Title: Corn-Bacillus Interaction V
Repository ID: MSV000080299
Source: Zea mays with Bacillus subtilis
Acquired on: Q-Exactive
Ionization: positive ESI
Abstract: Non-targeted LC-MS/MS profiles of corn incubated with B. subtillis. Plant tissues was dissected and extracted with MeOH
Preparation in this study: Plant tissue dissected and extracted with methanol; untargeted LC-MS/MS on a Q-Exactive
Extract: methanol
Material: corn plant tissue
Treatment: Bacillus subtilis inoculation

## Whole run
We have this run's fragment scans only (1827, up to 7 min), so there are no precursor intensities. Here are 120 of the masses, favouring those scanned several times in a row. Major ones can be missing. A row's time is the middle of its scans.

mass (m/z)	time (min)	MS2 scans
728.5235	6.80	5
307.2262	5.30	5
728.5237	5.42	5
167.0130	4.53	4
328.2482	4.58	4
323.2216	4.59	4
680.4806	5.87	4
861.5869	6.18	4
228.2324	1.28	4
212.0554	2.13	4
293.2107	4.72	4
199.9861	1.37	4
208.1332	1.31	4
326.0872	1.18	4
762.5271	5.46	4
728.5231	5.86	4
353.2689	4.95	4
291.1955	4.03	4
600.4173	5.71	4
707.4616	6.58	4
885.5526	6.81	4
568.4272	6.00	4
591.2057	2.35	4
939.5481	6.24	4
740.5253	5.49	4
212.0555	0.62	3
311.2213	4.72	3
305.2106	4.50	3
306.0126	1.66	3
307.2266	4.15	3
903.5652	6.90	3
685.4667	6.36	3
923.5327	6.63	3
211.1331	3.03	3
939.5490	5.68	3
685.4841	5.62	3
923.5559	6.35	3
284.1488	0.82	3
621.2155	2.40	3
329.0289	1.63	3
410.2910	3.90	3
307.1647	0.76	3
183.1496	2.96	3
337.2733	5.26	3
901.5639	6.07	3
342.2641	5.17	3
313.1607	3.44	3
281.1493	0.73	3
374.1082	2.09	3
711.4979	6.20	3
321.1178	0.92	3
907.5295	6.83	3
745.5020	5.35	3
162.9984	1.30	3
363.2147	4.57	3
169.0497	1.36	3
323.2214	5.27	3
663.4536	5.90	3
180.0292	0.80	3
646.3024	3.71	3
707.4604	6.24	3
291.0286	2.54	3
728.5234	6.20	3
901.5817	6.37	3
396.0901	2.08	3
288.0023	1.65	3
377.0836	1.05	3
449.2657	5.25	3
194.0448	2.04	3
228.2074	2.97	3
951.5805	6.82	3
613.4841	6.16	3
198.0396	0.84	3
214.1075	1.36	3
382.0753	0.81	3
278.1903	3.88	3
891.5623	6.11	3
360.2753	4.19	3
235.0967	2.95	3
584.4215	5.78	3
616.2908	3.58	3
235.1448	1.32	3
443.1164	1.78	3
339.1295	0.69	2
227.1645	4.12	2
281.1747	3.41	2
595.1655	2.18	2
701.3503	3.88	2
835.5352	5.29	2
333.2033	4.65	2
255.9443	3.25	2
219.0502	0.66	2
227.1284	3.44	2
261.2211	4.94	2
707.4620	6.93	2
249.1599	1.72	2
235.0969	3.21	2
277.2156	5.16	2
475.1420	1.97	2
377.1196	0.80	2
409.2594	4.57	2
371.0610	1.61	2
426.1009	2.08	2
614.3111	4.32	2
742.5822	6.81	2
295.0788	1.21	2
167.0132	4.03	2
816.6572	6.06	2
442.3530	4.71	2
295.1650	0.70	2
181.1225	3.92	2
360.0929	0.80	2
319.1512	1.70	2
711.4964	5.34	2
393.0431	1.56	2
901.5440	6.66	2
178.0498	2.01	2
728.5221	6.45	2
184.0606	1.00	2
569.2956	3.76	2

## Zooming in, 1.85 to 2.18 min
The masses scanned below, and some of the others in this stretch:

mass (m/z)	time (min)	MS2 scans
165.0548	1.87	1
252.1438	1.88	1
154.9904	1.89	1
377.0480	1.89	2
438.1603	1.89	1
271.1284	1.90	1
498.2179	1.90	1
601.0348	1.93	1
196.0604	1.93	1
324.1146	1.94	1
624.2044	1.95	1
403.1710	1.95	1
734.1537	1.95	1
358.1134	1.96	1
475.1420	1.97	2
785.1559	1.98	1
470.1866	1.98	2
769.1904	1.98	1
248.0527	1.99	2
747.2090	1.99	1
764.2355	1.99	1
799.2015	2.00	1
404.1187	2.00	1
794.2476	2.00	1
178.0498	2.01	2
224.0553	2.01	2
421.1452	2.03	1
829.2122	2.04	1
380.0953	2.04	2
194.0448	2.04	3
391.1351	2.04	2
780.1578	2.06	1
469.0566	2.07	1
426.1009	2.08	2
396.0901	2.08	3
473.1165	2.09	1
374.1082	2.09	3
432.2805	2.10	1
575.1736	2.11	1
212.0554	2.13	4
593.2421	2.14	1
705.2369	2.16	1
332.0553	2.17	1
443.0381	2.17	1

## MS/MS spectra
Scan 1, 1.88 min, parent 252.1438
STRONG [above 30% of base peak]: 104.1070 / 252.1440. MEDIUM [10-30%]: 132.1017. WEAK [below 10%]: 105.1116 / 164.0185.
Likely formula C10H22NO6 ([M]+, ion C10H22NO6+).
Fragment ions: 104.1070 C5H14NO+ loss of C5H8O5; 132.1017 C6H14NO2+ loss of C4H8O4; 252.1440 precursor
Ranked candidates for C10H22NO6 [M]+: C[N+](C)(C)CCOC(=O)C(O)C(O)C(O)CO (in silico) (0.20); none of these (0.80)

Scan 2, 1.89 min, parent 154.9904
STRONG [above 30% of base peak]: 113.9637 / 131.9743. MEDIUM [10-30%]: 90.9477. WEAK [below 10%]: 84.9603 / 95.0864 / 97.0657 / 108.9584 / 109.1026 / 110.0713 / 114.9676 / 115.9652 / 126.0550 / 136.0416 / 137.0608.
Likely iron adduct ion: FeC4H7N2O+.

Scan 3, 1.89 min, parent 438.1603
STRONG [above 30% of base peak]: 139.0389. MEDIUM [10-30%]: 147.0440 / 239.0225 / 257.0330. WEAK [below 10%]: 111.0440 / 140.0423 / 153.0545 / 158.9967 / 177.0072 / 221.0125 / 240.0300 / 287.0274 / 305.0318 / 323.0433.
Ion formula C17H28NO12+; adduct and structure open.
Fragment ions: 111.0440 C6H7O2+; 139.0389 C7H7O3+; 147.0440 C9H7O2+; 153.0545 C8H9O3+

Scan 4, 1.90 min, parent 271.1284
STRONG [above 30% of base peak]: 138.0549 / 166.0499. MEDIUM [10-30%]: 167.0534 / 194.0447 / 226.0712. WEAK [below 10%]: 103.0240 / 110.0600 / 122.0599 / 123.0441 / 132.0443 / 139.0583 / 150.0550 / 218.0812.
Tentative composition C12H19N2O5+.
Fragment ions: 110.0600 C6H8NO+ loss of C6H11NO4; 122.0599 C7H8NO+ loss of C5H11NO4; 138.0549 C7H8NO2+ loss of C5H11NO3; 166.0499 C8H8NO3+ loss of C4H11NO2; 194.0447 C9H8NO4+; 226.0712 C10H12NO5+ loss of C2H7N
Ranked candidates for C12H15NO5 [M+NH4]+: CCOC1Oc2cc(OC)ccc2N(OC)C1=O (in silico) (0.11); none of these (0.89)

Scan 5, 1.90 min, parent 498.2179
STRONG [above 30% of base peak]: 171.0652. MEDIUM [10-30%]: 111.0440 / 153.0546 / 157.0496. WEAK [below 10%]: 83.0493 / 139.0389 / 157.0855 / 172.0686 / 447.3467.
Likely formula C20H32O13 ([M+NH4]+, ion C20H36NO13+).
Fragment ions: 83.0493 C5H7O+; 111.0440 C6H7O2+; 153.0546 C8H9O3+; 157.0496 C7H9O4+; 171.0652 C8H11O4+

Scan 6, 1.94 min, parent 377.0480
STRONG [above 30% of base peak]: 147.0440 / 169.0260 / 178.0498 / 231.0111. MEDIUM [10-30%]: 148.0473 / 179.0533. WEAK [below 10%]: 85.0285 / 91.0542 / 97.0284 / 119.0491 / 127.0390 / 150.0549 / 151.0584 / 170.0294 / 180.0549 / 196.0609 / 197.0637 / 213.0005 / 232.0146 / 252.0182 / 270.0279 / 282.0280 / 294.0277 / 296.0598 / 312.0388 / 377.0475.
Likely formula C15H14O10 ([M+Na]+, ion C15H14NaO10+).
Fragment ions: 85.0285 C4H5O2+; 97.0284 C5H5O2+; 119.0491 C8H7O+; 147.0440 C9H7O2+; 169.0260 C9H6NaO2+; 231.0111 C6H8NaO8+ loss of C9H6O2; 377.0475 precursor
Ranked candidates for C15H14O10 [M+Na]+: O=C(O)CC(O)(C(=O)O)C(OC(=O)C=Cc1ccc(O)cc1)C(=O)O (0.44); none of these (0.56)

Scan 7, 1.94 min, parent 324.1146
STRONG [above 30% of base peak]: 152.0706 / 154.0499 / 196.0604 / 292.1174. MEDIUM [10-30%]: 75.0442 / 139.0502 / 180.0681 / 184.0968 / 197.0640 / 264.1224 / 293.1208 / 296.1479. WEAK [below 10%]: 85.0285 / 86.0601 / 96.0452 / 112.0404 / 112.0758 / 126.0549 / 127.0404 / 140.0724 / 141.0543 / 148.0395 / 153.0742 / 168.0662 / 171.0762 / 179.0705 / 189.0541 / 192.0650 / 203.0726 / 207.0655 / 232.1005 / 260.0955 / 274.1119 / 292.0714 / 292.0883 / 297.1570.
By mass alone: 139.0502 C6H7N2O2+, 86.0601 C4H8NO+, 85.0285 C4H5O2+, 75.0442 C3H7O2+. No confident formula. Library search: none.

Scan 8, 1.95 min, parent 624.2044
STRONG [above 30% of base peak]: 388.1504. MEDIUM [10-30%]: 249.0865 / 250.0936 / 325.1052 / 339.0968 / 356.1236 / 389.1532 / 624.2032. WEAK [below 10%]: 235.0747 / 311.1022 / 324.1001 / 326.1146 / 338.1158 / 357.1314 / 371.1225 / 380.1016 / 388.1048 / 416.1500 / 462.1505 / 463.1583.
Candidate ion formulas, none certain: C27H34N3O14+ 0.12. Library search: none.

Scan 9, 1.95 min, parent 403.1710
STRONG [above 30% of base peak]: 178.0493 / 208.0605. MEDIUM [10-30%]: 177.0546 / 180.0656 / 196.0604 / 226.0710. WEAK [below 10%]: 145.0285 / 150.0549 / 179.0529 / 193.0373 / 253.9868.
Likely formula C17H23NO9 ([M+NH4]+, ion C17H27N2O9+).
Fragment ions: 177.0546 C10H9O3+; 178.0493 C9H8NO3+; 180.0656 C9H10NO3+; 196.0604 C9H10NO4+; 208.0605 C10H10NO4+ loss of C7H17NO5; 226.0710 C10H12NO5+ loss of C7H15NO4

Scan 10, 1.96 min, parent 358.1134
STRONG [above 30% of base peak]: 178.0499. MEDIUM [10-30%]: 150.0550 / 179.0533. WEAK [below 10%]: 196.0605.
Likely HMBOA + O-Hex, COc1ccc2c(c1)OC(OC1OC(CO)C(O)C(O)C1O)C(=O)N2 or a close isomer (C15H19NO9, [M+H]+).
Fragment ions: 150.0550 C8H8NO2+; 178.0499 C9H8NO3+ loss of C6H12O6; 196.0605 C9H10NO4+ loss of C6H10O5

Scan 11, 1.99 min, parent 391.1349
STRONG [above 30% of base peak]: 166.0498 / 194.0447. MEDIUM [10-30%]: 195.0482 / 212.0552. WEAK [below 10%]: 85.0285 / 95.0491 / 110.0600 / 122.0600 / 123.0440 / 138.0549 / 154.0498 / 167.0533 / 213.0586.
[M+NH4]+ of C15H19NO10: DIMBOA + O-Hex, COc1ccc2c(c1)OC(OC1OC(CO)C(O)C(O)C1O)C(=O)N2O, or an isomer much like it.
Fragment ions: 85.0285 C4H5O2+; 110.0600 C6H8NO+; 123.0440 C7H7O2+; 138.0549 C7H8NO2+; 154.0498 C7H8NO3+; 166.0498 C8H8NO3+; 194.0447 C9H8NO4+ loss of C6H15NO6; 212.0552 C9H10NO5+ loss of C6H13NO5

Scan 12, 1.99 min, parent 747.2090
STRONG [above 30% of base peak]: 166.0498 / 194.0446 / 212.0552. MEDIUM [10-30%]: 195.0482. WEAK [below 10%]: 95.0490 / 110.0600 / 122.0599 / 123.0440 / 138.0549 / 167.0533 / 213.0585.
Appears at about the same time as scan 11, and together they fit one molecule, C15H19NO10, as [M+NH4]+ there and [2M+H]+ here. The ion is then C30H39N2O20+.
Fragment ions: 110.0600 C6H8NO+; 138.0549 C7H8NO2+; 166.0498 C8H8NO3+; 194.0446 C9H8NO4+; 212.0552 C9H10NO5+

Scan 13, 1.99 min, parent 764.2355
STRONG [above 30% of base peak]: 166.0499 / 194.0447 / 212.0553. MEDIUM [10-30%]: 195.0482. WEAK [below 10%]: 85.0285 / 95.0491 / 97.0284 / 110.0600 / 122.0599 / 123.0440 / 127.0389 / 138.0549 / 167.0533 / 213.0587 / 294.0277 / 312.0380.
Comes out with scan 11, and together they fit one molecule, C15H19NO10, as [M+NH4]+ there and [2M+NH4]+ here. That would make the ion C30H42N3O20+.
Fragment ions: 85.0285 C4H5O2+; 138.0549 C7H8NO2+; 166.0499 C8H8NO3+; 194.0447 C9H8NO4+; 212.0553 C9H10NO5+

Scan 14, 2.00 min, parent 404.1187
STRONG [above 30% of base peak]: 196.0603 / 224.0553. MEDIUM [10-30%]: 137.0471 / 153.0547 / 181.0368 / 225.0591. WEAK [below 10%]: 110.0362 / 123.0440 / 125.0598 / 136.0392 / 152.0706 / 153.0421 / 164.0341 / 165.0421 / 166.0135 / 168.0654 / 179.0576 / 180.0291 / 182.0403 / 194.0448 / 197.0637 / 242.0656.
[M+H]+ of C16H21NO11; a weak lead is COc1ccc2c(c1OC)OC(OC1OC(CO)C(O)C(O)C1O)C(=O)N2O or something close to it. Likely class: Organooxygen compounds.
Fragment ions: 123.0440 C7H7O2+; 137.0471 C7H7NO2+•; 153.0547 C8H9O3+; 181.0368 C8H7NO4+•; 196.0603 C9H10NO4+; 224.0553 C10H10NO5+ loss of C6H12O6

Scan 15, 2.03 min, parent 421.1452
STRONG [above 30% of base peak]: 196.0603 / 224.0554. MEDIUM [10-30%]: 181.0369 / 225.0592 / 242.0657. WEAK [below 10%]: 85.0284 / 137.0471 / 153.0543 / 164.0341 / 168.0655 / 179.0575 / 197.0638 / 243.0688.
Elutes with scan 14, and the two masses fit one molecule, C16H21NO11, as [M+H]+ there and [M+NH4]+ here. Likely COc1ccc2c(c1OC)OC(OC1OC(CO)C(O)C(O)C1O)C(=O)N2O or a close isomer (C16H21NO11, [M+NH4]+). Likely class: Organooxygen compounds.
Fragment ions: 153.0543 C8H9O3+; 181.0369 C8H7NO4+•; 196.0603 C9H10NO4+; 224.0554 C10H10NO5+ loss of C6H15NO6; 242.0657 C10H12NO6+ loss of C6H13NO5

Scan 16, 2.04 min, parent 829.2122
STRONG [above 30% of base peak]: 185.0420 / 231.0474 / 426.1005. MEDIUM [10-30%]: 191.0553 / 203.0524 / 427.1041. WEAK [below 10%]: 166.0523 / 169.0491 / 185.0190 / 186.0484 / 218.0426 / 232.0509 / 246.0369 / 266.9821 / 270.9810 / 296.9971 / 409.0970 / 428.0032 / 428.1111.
Comes out with scan 15, and together they fit one molecule, C16H21NO11, as [M+NH4]+ there and [2M+Na]+ here. So this ion is probably C32H42N2NaO22+.
Fragment ions: 185.0420 C6H10NaO5+; 191.0553 C7H11O6+; 203.0524 C6H12NaO6+

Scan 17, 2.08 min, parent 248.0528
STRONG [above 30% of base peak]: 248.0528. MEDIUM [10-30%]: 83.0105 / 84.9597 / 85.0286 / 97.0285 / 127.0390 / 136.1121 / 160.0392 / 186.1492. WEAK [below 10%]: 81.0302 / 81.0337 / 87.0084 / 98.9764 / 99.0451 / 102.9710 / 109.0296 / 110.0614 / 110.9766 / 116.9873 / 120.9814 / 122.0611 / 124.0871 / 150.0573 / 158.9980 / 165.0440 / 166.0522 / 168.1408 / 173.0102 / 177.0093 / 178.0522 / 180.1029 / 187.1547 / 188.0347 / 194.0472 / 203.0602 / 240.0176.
Ion formula C10H11NNaO5+; adduct and structure open. Another ion of the same compound would help confirm this.

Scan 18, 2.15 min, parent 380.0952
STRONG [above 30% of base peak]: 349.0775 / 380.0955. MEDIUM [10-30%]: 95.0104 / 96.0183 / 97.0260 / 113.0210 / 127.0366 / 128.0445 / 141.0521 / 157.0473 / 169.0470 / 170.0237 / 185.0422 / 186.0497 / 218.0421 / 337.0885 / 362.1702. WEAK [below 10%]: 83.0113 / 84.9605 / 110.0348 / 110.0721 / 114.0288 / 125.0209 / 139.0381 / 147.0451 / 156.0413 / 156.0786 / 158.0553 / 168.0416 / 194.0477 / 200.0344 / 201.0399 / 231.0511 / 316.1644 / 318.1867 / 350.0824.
Appears at about the same time as scan 10, and together they fit one molecule, C15H19NO9, as [M+H]+ there and [M+Na]+ here. That would make the ion C15H19NNaO9+.
Fragment ions: 83.0113 C2H4NaO2+; 95.0104 C3H4NaO2+; 97.0260 C3H6NaO2+; 113.0210 C3H6NaO3+; 125.0209 C4H6NaO3+; 127.0366 C4H8NaO3+; 139.0381 C7H7O3+; 141.0521 C5H10NaO3+; 147.0451 C9H7O2+; 156.0413 C8H7NNaO+; 156.0786 C9H11NNa+; 157.0473 C5H10NaO4+; 168.0416 C9H7NNaO+; 169.0470 C6H10NaO4+; 185.0422 C6H10NaO5+ loss of C9H9NO4; 200.0344 C11H6NO3+; 201.0399 C8H9O6+ loss of C7H10NNaO3; 218.0421 C9H9NNaO4+ loss of C6H10O5; 231.0511 C9H11O7+ loss of C6H8NNaO2; 337.0885 C14H18NaO8+ loss of HNCO; 349.0775 C14H16NNaO8+•; 380.0955 precursor
Ranked candidates for C15H19NO9 [M+Na]+: CON1C(=O)C(OC2OC(CO)C(O)C(O)C2O)Oc2ccccc21 (0.45); none of these (0.55)

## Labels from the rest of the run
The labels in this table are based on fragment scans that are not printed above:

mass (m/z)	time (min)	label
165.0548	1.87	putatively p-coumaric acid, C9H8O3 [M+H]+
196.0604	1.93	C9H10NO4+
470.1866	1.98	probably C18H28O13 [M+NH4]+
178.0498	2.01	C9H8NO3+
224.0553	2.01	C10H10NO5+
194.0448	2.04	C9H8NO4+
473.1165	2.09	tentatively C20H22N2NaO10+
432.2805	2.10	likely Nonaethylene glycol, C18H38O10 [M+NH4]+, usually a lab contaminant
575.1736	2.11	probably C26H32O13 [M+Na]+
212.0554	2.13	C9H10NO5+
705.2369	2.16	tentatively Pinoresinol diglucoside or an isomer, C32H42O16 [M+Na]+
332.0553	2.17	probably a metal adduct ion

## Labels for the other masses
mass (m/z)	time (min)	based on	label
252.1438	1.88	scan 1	probably C10H22NO6 [M]+
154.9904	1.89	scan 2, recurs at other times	probably an iron adduct ion (perhaps background, or a peak's tail)
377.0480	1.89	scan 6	probably C15H14O10 [M+Na]+
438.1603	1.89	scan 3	C17H28NO12+
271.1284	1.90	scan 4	tentatively C12H19N2O5+
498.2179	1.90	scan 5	probably C20H32O13 [M+NH4]+
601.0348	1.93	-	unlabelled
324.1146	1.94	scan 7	unlabelled
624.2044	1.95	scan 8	unlabelled
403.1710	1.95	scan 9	probably C17H23NO9 [M+NH4]+
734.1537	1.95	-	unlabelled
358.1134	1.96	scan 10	likely HMBOA + O-Hex or an isomer, C15H19NO9 [M+H]+
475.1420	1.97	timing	probably [M+Na]+ of the molecule that gives 470.1866 (C18H28O13)
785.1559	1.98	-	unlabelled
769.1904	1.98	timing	probably [2M+Na]+ of the molecule that gives 391.1351 (DIMBOA + O-Hex or an isomer)
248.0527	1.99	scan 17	probably C10H11NNaO5+
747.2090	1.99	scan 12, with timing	probably [2M+H]+ of the molecule that gives 391.1351 (DIMBOA + O-Hex or an isomer)
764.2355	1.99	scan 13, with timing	probably [2M+NH4]+ of the molecule that gives 391.1351 (DIMBOA + O-Hex or an isomer)
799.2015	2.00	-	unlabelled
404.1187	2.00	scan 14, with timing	probably [M+H]+ of the molecule that gives 421.1452 (C16H21NO11)
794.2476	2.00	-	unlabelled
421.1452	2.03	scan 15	likely COc1ccc2c(c1OC)OC(OC1OC(CO)C(O)C(O)C1O)C(=O)N2O or an isomer, C16H21NO11 [M+NH4]+
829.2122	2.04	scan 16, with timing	probably [2M+Na]+ of the molecule that gives 421.1452 (C16H21NO11)
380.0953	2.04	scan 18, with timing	probably [M+Na]+ of the molecule that gives 358.1134 (likely HMBOA + O-Hex or an isomer)
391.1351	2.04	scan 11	DIMBOA + O-Hex or an isomer, C15H19NO10 [M+NH4]+
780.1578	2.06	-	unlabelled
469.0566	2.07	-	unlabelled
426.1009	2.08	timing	probably [M+Na]+ of the molecule that gives 421.1452 (C16H21NO11)
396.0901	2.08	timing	probably [M+Na]+ of the molecule that gives 391.1351 (DIMBOA + O-Hex or an isomer)
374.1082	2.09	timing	probably [M+H]+ of the molecule that gives 391.1351 (DIMBOA + O-Hex or an isomer)
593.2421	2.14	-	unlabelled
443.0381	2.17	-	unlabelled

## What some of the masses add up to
- At 1.96 min, 2 masses probably come from one molecule, likely HMBOA + O-Hex or an isomer (C15H19NO9): 358.1134 [M+H]+ and 380.0953 [M+Na]+.
- At 1.98 min, 2 masses probably come from one molecule, C18H28O13: 470.1866 [M+NH4]+ and 475.1420 [M+Na]+.
- At 2.03 min, 4 masses probably come from one molecule, likely COc1ccc2c(c1OC)OC(OC1OC(CO)C(O)C(O)C1O)C(=O)N2O or an isomer (C16H21NO11): 421.1452 [M+NH4]+, 404.1187 [M+H]+, 426.1009 [M+Na]+ and 829.2122 [2M+Na]+.
- At 2.04 min, 6 masses probably come from one molecule, DIMBOA + O-Hex or an isomer (C15H19NO10): 391.1351 [M+NH4]+, 374.1082 [M+H]+, 396.0901 [M+Na]+, 747.2090 [2M+H]+, 769.1904 [2M+Na]+ and 764.2355 [2M+NH4]+.